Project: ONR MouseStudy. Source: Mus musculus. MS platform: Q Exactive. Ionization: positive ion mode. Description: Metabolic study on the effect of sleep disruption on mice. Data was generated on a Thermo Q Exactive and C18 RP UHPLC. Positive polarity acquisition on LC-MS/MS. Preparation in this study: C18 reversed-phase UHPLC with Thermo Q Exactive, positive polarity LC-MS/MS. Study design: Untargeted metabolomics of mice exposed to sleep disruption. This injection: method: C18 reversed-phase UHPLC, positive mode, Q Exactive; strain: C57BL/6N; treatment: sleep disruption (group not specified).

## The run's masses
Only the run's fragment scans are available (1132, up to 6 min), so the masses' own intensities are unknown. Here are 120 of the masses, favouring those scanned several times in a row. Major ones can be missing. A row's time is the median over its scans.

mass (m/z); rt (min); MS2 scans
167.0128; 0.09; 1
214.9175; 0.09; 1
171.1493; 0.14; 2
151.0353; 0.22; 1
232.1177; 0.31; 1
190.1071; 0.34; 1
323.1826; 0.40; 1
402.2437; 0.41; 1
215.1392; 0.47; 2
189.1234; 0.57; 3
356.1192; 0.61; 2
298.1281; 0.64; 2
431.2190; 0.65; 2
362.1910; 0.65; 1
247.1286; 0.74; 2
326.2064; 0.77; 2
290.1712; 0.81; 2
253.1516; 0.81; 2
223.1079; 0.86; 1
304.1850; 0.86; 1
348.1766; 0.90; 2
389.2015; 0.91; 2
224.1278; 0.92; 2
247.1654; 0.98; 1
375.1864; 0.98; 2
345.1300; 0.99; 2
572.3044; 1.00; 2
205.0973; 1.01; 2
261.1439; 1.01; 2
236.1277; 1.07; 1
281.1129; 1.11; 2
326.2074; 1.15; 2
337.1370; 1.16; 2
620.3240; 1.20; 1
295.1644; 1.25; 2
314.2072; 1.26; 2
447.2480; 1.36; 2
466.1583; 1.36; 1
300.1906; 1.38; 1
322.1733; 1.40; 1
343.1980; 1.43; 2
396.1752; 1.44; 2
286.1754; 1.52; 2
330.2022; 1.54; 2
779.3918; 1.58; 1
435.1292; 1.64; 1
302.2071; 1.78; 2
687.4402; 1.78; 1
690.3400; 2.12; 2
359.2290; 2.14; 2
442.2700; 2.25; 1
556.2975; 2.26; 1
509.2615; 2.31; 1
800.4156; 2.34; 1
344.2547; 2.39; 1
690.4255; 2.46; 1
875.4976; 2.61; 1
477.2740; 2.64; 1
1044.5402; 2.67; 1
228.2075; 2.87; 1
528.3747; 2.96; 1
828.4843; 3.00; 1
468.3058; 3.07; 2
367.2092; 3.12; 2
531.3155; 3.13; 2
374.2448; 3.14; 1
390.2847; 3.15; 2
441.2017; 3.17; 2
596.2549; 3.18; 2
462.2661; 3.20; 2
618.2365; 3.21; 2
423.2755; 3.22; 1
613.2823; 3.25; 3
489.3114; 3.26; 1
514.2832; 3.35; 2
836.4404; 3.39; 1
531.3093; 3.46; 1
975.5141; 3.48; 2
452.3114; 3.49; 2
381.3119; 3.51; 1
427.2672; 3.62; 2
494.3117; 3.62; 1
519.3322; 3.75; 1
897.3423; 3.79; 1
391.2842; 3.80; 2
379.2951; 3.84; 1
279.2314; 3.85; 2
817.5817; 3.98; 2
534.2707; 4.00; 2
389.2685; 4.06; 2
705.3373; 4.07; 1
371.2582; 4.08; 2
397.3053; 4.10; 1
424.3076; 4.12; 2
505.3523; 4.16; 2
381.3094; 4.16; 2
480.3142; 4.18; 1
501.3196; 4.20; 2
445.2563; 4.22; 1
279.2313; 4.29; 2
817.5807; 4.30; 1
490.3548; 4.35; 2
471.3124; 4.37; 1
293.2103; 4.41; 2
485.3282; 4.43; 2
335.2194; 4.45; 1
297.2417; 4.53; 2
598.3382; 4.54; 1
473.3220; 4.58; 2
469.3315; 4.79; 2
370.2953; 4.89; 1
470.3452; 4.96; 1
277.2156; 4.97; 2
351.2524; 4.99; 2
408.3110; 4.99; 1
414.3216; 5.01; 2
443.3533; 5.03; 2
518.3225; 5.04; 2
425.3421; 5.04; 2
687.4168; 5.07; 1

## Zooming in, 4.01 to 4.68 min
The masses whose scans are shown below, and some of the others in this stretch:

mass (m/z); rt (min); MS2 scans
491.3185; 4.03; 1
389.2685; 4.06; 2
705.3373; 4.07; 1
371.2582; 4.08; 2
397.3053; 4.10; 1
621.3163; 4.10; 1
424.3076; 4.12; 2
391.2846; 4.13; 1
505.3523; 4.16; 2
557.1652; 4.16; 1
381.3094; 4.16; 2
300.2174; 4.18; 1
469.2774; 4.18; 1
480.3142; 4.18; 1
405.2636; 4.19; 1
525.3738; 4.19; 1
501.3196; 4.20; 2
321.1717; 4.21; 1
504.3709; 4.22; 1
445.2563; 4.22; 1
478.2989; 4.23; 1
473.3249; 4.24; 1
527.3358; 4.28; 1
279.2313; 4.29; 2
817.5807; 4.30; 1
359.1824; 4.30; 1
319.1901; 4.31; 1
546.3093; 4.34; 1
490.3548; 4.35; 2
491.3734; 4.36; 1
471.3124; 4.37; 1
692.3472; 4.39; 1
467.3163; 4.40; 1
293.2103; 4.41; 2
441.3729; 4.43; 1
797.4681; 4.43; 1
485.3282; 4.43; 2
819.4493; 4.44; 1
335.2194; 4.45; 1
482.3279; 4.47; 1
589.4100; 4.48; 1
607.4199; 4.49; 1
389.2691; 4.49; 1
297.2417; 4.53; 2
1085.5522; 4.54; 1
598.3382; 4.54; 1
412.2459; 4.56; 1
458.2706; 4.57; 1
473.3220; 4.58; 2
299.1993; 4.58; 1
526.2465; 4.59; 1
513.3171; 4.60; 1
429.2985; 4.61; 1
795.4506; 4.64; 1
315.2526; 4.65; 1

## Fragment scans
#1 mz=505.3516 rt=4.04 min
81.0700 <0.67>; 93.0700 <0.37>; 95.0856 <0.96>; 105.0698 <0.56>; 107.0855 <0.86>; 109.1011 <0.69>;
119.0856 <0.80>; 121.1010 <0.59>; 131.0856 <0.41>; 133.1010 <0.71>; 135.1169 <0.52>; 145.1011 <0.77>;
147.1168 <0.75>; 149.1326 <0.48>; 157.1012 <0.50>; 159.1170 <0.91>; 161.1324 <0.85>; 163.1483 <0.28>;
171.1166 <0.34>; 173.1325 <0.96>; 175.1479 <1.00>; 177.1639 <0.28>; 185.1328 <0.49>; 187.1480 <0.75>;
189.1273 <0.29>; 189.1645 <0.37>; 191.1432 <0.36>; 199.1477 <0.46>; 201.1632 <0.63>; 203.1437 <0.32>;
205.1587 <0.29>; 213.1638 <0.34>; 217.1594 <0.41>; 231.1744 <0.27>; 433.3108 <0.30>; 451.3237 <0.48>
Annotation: Fragment formulas: 175.1479 C13H19+, 173.1325 C13H17+, 161.1324 C12H17+, 159.1170 C12H15+, 107.0855 C8H11+, 95.0856 C7H11+. C30H49O6+; most likely C30H48O6 as [M+H]+. No structure assigned. (p = 0.97). Class: Prenol lipids.
Chance of each structure for C30H48O6 [M+H]+:
Myrianthic acid, CC1CCC2(C(=O)O)CCC3(C)C(=CCC4C5(C)CC(O)C(O)C(C)(CO)C5CCC43C)C2C1(C)O: 11%
1,2,3,19-Tetrahydroxyurs-12-en-28-oic acid, CC1CCC2(C(=O)O)CCC3(C)C(=CCC4C5(C)C(O)C(O)C(O)C(C)(C)C5CCC43C)C2C1(C)O: 3%
other: 86%

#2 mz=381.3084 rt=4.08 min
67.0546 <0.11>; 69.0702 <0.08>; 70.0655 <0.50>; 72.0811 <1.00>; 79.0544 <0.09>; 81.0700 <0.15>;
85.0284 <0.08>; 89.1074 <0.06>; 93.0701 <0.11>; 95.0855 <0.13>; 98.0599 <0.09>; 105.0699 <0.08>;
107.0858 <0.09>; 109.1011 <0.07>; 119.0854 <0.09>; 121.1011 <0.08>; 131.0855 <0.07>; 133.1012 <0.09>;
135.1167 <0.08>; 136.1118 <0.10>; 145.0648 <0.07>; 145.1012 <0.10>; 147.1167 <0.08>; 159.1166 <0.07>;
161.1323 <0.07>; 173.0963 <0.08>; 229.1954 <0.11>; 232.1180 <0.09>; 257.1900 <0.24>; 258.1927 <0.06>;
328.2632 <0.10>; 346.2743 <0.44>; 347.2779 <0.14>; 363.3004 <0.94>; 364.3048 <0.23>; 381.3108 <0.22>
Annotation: Fragments: 363.3004 C22H39N2O2+, 346.2743 C22H36NO2+, 95.0855 C7H11+, 81.0700 C6H9+, 72.0811 C4H10N+, 70.0655 C4H8N+. C22H41N2O3+; most likely C22H40N2O3 as [M+H]+. No structure assigned. (p = 0.88).
Chance of each structure for C22H40N2O3 [M+H]+:
CCCCCC(O)C=CC1CCC(=O)C1CCCCC(=O)NCCCCN (in silico): 10%
other: 90%

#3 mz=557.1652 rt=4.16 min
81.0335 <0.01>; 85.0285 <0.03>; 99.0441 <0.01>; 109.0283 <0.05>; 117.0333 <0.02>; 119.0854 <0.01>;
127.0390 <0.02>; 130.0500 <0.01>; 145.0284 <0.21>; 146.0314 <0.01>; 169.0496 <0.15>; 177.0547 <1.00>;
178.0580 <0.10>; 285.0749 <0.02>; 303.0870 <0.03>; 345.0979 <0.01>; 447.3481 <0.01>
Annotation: Fragment formulas: 177.0547 C10H9O3+, 169.0496 C8H9O4+, 145.0284 C9H5O2+, 109.0283 C6H5O2+. Composition C28H29O12+; not identified further. (p = 0.91) Class: Cinnamic acids and derivatives.

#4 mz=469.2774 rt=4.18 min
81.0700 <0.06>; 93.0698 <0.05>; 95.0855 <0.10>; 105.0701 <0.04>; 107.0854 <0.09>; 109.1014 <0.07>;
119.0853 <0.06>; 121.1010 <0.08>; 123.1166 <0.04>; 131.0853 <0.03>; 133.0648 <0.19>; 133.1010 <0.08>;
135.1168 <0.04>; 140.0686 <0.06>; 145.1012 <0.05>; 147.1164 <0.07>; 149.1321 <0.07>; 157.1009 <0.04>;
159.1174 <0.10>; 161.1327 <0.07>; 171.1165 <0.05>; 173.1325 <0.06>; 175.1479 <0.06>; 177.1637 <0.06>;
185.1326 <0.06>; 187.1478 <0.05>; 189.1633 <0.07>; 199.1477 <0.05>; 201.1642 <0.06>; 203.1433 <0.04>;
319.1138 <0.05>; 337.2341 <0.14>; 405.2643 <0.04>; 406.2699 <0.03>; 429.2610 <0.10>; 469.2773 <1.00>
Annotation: Precursor loses C5H8O4 to 337.2341. Low-mass fragments fit 159.1174 C12H15+, 133.1010 C10H13+, 121.1010 C9H13+, 107.0854 C8H11+, 95.0855 C7H11+.

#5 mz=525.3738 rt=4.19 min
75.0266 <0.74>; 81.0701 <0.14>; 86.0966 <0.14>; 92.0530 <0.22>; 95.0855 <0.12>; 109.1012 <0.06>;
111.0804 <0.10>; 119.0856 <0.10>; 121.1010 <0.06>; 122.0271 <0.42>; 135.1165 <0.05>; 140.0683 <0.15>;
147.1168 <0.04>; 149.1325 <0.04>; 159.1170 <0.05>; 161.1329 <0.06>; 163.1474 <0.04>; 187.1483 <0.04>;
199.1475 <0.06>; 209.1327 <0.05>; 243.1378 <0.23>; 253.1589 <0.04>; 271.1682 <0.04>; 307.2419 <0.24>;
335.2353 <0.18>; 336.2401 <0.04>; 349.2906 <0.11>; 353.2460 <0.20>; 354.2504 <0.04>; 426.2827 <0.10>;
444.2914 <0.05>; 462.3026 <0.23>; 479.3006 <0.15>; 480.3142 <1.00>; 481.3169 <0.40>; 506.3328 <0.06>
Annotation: Low-mass fragments fit 119.0856 C9H11+, 111.0804 C7H11O+, 95.0855 C7H11+, 86.0966 C5H12N+, 81.0701 C6H9+.

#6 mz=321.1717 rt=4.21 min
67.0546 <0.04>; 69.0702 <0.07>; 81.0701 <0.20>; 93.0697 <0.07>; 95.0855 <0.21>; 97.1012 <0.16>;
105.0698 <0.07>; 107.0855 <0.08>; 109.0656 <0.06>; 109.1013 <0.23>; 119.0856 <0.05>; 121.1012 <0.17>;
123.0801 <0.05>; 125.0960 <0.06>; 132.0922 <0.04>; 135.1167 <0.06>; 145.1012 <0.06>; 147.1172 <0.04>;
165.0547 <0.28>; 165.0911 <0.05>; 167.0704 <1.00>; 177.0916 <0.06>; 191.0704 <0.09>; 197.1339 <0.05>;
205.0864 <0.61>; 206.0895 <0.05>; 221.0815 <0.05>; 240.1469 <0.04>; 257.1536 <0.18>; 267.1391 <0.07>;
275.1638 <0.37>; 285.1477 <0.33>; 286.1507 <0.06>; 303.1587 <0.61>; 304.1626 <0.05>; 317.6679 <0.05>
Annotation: Low-mass fragments fit 121.1012 C9H13+, 109.1013 C8H13+, 97.1012 C7H13+, 95.0855 C7H11+, 81.0701 C6H9+.

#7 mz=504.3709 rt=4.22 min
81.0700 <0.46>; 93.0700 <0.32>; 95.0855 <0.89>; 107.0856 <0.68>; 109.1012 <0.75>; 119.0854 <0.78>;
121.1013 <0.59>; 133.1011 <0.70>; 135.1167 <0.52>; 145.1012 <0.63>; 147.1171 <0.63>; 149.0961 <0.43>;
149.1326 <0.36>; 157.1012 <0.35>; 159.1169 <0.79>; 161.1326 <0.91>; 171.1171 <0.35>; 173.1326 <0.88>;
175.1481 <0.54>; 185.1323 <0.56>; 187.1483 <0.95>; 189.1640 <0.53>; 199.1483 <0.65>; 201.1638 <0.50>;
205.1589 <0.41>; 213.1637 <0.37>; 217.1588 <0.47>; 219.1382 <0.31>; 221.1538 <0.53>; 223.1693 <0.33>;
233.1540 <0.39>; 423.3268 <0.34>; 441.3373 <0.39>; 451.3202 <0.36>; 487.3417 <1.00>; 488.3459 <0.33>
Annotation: Assigned product ions: 487.3417 C30H47O5+, 187.1483 C14H19+. C30H50NO5+; most likely C30H46O5 as [M+NH4]+. No structure assigned. (p = 0.96)

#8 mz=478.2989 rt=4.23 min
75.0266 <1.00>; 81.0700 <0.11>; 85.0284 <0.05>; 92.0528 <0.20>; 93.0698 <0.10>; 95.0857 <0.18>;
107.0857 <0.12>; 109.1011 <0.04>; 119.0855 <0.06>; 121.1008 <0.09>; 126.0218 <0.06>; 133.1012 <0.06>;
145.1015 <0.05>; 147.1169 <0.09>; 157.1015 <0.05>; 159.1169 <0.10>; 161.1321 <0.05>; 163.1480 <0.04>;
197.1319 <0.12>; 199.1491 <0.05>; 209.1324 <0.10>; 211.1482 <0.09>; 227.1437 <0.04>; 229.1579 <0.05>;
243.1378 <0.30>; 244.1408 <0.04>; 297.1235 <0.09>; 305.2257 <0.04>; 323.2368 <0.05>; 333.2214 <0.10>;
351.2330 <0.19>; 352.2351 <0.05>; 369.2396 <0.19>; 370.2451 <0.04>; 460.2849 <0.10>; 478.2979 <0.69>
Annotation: Assigned ions: 351.2330 C24H31O2+, 243.1378 C16H19O2+, 92.0528 C3H10NS+, 75.0266 C3H7S+. C27H44NO4S+; most likely C27H43NO4S as [M+H]+. No structure assigned. (p = 0.90). Class: Steroids and steroid derivatives.
Chance of each structure for C27H43NO4S [M+H]+:
CSCCNC(=O)CCC(C)C1CCC2C3C(=O)CC4CC(O)CCC4(C)C3CC(=O)C12C (in silico): 14%
other: 86%

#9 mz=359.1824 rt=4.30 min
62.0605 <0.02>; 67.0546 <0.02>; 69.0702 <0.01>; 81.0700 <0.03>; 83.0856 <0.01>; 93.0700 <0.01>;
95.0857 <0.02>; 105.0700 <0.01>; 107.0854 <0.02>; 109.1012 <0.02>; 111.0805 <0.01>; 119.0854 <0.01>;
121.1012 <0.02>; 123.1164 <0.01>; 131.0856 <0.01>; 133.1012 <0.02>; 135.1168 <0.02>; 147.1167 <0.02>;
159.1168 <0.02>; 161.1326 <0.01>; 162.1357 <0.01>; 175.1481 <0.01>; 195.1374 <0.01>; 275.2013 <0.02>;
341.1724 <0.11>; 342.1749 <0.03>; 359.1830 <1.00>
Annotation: Peaks explained: 341.1724 C19H26NaO4+, 275.2013 C18H27O2+, 121.1012 C9H13+, 109.1012 C8H13+, 95.0857 C7H11+, 81.0700 C6H9+. C19H28NaO5+; most likely C19H28O5 as [M+Na]+. No structure assigned. (p = 0.94)

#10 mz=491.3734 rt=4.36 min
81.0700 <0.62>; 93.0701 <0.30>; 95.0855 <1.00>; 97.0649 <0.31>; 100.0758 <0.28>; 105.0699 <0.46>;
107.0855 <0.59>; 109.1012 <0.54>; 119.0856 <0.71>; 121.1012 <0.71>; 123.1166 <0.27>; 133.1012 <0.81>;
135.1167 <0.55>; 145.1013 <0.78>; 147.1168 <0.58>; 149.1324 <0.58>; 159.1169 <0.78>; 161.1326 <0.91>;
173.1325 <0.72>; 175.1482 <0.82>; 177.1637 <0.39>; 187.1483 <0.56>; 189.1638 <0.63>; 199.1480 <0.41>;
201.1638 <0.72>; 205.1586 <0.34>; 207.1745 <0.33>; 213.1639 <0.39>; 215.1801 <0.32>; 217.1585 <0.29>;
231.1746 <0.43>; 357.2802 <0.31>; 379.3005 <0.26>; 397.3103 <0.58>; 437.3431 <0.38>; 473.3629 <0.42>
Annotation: Assigned ions: 175.1482 C13H19+, 161.1326 C12H17+, 133.1012 C10H13+, 95.0855 C7H11+. Composition C30H51O5+; not identified further. (p = 1.00) Class: Prenol lipids.

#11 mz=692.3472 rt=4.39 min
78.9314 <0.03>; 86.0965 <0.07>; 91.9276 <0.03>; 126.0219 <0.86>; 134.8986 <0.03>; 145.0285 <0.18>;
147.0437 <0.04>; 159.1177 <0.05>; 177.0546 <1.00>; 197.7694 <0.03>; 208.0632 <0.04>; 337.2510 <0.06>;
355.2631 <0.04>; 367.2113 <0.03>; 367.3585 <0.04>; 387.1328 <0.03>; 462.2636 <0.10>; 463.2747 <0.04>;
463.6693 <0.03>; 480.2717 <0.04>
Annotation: Fragment formulas: 462.2636 C29H36NO4+, 177.0546 C10H9O3+, 159.1177 C12H15+, 145.0285 C9H5O2+, 126.0219 C2H8NO3S+, 86.0965 C5H12N+. C36H54NO10S+; most likely C36H53NO10S as [M+H]+. No structure assigned. (p = 0.93) Class: Steroids and steroid derivatives.

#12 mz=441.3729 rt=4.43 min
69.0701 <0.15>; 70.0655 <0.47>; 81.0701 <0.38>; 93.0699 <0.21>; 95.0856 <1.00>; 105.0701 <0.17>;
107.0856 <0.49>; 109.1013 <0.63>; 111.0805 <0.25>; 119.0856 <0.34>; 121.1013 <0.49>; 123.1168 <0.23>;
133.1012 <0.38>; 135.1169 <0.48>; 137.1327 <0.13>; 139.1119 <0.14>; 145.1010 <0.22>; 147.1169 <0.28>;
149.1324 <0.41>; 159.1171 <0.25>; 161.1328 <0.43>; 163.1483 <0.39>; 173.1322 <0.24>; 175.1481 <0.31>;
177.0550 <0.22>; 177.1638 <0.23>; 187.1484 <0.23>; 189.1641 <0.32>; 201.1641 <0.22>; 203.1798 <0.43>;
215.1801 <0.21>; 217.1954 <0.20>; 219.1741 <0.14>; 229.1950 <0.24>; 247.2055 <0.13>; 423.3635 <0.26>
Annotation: Assigned product ions: 109.1013 C8H13+, 95.0856 C7H11+. Level 2: Soyaspongenol C | C30H48O2 | [M+H]+ | CC1(C)C=CC2(C)CCC3(C)C(=CCC4C5(C)CCC(O)C(C)(CO)C5CCC43C)C2C1 Alternative with the same formula: 22-Hydoxy-2-hopen-1-one (CC(C)(O)C1CCC2(C)C1CCC1(C)C2CCC2C3(C)C(=O)C=CC(C)(C)C3CCC21C). Compound class: Lipids and lipid-like molecules / Prenol lipids.

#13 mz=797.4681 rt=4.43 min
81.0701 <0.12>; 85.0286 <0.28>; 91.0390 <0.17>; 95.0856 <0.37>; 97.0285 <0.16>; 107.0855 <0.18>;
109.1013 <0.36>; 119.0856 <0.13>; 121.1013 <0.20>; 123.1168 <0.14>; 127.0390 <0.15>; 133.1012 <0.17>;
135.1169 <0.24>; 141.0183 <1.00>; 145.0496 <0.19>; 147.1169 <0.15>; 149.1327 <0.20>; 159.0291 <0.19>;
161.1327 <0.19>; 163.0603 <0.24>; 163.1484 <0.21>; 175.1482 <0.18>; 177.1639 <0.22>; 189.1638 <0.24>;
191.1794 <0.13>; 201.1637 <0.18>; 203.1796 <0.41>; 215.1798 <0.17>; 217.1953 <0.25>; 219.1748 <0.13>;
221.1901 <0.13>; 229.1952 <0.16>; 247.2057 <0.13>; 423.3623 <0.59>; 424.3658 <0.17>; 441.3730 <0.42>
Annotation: Peaks explained: 441.3730 C30H49O2+, 423.3623 C30H47O+, 141.0183 C6H5O4+. Tentatively Soyasaponin III, CC1(C)CC(O)C2(C)CCC3(C)C(=CCC4C5(C)CCC(OC6OC(C(=O)O)C(O)C(O)C6OC6OC(CO)C(O)C(O)C6O)C(C)(CO)C5CCC43C)C2C1 or a related isomer (C42H68O14, [M+H]+). (p = 0.52).
Chance of each structure for C42H68O14 [M+H]+:
Soyasaponin III, CC1(C)CC(O)C2(C)CCC3(C)C(=CCC4C5(C)CCC(OC6OC(C(=O)O)C(O)C(O)C6OC6OC(CO)C(O)C(O)C6O)C(C)(CO)C5CCC43C)C2C1: 29%
other: 71%

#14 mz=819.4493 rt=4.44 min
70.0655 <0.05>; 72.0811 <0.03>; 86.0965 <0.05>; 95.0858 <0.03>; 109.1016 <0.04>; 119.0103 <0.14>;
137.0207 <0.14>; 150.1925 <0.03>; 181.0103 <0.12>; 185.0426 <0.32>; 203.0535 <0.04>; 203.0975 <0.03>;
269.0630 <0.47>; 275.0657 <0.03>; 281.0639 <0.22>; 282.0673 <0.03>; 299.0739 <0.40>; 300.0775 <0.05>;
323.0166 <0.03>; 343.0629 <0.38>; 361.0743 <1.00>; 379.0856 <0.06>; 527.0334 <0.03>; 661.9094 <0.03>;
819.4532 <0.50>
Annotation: Appears at about the same time as scan 13, and the two masses fit one molecule, C42H68O14, as [M+H]+ there and [M+Na]+ here. So this ion is probably C42H68NaO14+.
Chance of each structure for C42H68O14 [M+Na]+:
Soyasaponin III, CC1(C)CC(O)C2(C)CCC3(C)C(=CCC4C5(C)CCC(OC6OC(C(=O)O)C(O)C(O)C6OC6OC(CO)C(O)C(O)C6O)C(C)(CO)C5CCC43C)C2C1: 47%
CC1(C)CCC2(CO)C(O)CC3(C)C(=CCC4C5(C)CCC(OC6OC(C(=O)O)C(O)C(O)C6OC6OC(CO)C(O)C(O)C6O)C(C)(C)C5CCC43C)C2C1: 5%
CC1(C)CCC2(C(=O)O)CCC3(C)C(CCC4C5(C)CCCC(C)(OC6OC(C(=O)O)C(O)C(O)C6OC6OC(CO)C(O)C(O)C6O)C5CCC43C)C2(C)C1: 4%
other: 44%

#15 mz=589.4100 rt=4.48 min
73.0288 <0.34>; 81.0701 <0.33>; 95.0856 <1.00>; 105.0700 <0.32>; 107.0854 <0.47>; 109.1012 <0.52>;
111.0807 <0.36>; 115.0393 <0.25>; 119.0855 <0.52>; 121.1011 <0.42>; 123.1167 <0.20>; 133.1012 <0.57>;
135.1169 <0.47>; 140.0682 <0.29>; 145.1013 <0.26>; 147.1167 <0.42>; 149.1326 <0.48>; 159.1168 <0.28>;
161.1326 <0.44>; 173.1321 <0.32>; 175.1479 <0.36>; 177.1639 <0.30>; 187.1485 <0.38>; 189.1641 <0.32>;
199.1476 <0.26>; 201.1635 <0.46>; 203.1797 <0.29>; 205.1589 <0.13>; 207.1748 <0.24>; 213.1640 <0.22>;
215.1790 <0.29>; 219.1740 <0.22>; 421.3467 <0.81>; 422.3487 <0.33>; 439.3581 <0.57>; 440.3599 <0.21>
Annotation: Assigned ions: 439.3581 C30H47O2+, 421.3467 C30H45O+, 133.1012 C10H13+, 119.0855 C9H11+, 109.1012 C8H13+, 95.0856 C7H11+. Composition C35H57O7+; not identified further. (p = 1.00) Class: Prenol lipids.

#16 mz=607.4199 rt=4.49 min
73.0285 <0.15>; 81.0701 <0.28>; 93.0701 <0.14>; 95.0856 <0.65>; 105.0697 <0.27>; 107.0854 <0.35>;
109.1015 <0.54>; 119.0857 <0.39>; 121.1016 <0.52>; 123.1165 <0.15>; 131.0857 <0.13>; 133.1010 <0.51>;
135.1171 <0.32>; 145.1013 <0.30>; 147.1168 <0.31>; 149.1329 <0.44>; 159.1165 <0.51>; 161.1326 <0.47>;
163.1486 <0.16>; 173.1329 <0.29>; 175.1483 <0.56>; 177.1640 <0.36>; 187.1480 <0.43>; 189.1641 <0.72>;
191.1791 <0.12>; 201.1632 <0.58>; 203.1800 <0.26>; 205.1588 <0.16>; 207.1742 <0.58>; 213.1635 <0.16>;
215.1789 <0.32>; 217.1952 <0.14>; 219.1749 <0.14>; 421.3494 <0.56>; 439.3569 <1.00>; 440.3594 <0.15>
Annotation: Peaks explained: 439.3569 C30H47O2+, 207.1742 C14H23O+, 189.1641 C14H21+, 95.0856 C7H11+. C35H59O8+; most likely C35H58O8 as [M+H]+. No structure assigned. (p = 0.96). Class: Prenol lipids.
Chance of each structure for C35H58O8 [M+H]+:
CC1(C)CC2C3=CCC4C5(C)CCC(O)C(C)(CO)C5CCC4(C)C3(C)CCC2(C)C(OC2OCC(O)C(O)C2O)C1O: 13%
CC1(C)CC2C3=CCC4C5(C)CCC(O)C(C)(CO)C5CCC4(C)C3(C)CCC2(C)C(O)C1OC1OCC(O)C(O)C1O: 5%
other: 82%

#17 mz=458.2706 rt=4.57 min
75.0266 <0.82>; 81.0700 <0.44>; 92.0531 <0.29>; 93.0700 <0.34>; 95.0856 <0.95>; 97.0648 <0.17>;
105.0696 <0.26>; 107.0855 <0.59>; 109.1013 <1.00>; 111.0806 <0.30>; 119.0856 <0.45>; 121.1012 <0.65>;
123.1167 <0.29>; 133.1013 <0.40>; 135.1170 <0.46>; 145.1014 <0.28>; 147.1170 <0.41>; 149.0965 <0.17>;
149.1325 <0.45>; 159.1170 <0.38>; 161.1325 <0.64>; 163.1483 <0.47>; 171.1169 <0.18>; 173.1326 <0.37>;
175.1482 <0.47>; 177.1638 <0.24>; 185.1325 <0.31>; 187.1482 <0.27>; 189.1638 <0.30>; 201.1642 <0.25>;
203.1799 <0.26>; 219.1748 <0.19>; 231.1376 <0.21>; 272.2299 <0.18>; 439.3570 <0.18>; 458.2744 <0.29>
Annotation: Candidate ion formulas, none certain: C27H40NO3S+, score 0.12. Low-mass fragments fit 161.1325 C12H17+, 121.1012 C9H13+, 109.1013 C8H13+, 107.0855 C8H11+, 95.0856 C7H11+.

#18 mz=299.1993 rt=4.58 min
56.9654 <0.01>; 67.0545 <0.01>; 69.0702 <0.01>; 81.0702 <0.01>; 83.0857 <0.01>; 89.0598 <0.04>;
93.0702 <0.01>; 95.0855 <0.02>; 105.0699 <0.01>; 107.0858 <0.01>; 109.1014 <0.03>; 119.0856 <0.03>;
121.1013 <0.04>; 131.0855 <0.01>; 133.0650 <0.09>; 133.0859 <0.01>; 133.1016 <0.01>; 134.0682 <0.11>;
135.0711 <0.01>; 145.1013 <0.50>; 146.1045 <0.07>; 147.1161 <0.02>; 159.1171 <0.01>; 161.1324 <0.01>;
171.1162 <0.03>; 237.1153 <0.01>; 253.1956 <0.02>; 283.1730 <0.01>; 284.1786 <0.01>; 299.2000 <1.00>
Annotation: Fragments: 145.1013 C11H13+, 133.0650 C9H9O+, 121.1013 C9H13+. Composition C20H27O2+; not identified further. (p = 1.00)

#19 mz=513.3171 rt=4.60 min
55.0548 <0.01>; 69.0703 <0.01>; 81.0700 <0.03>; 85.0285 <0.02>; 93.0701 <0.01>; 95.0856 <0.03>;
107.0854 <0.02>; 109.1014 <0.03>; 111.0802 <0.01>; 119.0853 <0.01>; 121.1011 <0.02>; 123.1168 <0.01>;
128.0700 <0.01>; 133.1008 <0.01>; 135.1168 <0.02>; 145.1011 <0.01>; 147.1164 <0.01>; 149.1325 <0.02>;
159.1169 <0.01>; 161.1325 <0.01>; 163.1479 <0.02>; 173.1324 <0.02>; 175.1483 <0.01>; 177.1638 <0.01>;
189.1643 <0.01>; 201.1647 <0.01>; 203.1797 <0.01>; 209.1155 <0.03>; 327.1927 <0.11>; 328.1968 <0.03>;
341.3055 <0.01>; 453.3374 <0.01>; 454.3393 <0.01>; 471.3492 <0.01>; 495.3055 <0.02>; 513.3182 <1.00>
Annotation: Fragments: 327.1927 C19H28NaO3+, 209.1155 C10H18NaO3+, 109.1014 C8H13+, 95.0856 C7H11+. C29H46NaO6+; most likely C29H46O6 as [M+Na]+. No structure assigned. (p = 0.90)

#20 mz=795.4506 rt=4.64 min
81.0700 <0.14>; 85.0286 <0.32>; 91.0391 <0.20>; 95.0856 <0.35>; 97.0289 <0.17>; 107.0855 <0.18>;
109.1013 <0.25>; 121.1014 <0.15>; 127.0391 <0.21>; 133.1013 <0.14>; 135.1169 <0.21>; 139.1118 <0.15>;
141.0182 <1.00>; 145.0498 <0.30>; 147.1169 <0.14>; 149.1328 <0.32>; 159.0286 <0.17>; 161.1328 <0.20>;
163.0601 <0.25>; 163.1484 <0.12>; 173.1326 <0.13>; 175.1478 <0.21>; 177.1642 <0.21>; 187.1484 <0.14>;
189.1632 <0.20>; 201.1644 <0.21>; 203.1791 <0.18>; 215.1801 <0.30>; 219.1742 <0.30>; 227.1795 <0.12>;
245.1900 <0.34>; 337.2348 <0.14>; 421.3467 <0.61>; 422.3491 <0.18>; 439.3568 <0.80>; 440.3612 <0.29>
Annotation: Assigned ions: 439.3568 C30H47O2+, 215.1801 C16H23+, 149.1328 C11H17+, 141.0182 C6H5O4+, 95.0856 C7H11+, 85.0286 C4H5O2+. [M+H]+ of C42H66O14. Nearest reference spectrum Olean-12-en-28-oic acid, 3-[(3-O-beta-D-glucopyranosyl-beta-D-glucopyranuronosyl)oxy]-, (3beta)-, CC1(C)CCC2(C(=O)O)CCC3(C)C(=CCC4C5(C)CCC(OC6OC(C(=O)O)C(O)C(OC7OC(CO)C(O)C(O)C7O)C6O)C(C)(C)C5CCC43C)C2C1; the fit is partial, so an isomer is as likely. The spectrum does not separate it from Wedelin (CC1(C)CCC2(C(=O)OC3OC(CO)C(O)C(O)C3O)CCC3(C)C(=CCC4C5(C)CCC(OC6OC(C(=O)O)C(O)C(O)C6O)C(C)(C)C5CCC43C)C2C1). Class: Lipids and lipid-like molecules / Prenol lipids.

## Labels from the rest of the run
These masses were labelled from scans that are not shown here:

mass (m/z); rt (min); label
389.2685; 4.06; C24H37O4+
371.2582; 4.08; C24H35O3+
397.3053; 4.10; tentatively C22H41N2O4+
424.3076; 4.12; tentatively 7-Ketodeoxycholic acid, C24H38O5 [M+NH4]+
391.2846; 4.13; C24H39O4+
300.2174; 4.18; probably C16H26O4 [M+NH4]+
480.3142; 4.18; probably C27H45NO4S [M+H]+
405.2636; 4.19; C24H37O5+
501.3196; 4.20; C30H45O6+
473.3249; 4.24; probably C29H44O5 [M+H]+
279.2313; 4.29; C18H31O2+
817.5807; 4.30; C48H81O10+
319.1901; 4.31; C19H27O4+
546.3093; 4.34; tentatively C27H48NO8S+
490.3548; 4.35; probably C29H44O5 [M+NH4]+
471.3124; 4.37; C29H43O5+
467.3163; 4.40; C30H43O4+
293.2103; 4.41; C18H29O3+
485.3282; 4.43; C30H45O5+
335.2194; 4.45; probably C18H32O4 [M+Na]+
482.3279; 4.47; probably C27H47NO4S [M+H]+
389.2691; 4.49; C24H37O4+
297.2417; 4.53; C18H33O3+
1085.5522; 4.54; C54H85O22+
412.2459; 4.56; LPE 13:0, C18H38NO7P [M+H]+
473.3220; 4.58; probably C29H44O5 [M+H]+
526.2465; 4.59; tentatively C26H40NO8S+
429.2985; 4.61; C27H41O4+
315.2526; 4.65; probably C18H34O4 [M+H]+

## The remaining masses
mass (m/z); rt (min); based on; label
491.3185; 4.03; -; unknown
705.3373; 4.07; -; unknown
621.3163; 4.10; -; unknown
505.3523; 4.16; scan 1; probably C30H48O6 [M+H]+
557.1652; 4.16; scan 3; C28H29O12+
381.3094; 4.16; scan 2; probably C22H40N2O3 [M+H]+
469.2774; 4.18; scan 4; unknown
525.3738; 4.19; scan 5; unknown
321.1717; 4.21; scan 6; unknown
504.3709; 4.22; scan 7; probably C30H46O5 [M+NH4]+
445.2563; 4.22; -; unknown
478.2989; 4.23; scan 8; probably C27H43NO4S [M+H]+
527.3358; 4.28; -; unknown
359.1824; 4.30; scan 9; probably C19H28O5 [M+Na]+
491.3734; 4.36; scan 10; C30H51O5+
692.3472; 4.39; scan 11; probably C36H53NO10S [M+H]+
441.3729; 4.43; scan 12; putatively Soyaspongenol C or an isomer, C30H48O2 [M+H]+
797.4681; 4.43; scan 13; tentatively Soyasaponin III or an isomer, C42H68O14 [M+H]+
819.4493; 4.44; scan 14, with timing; probably [M+Na]+ of the molecule that gives 797.4681 (tentatively Soyasaponin III or an isomer)
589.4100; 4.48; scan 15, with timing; probably [M+H-H2O]+ of the molecule that gives 607.4199 (C35H58O8)
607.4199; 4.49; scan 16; probably C35H58O8 [M+H]+
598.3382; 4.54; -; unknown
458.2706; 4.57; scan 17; unknown
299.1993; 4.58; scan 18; C20H27O2+
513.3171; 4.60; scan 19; probably C29H46O6 [M+Na]+
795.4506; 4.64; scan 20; tentatively Olean-12-en-28-oic acid, 3-[(3-O-beta-D-glucopyranosyl-beta-D-glucopyranuronosyl)oxy]-, (3beta)- or an isomer, C42H66O14 [M+H]+

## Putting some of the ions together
- At 4.43 min, 2 masses probably come from one molecule, tentatively Soyasaponin III or an isomer (C42H68O14): 797.4681 [M+H]+ and 819.4493 [M+Na]+.
- At 4.49 min, 2 masses probably come from one molecule, C35H58O8: 607.4199 [M+H]+ and 589.4100 [M+H-H2O]+.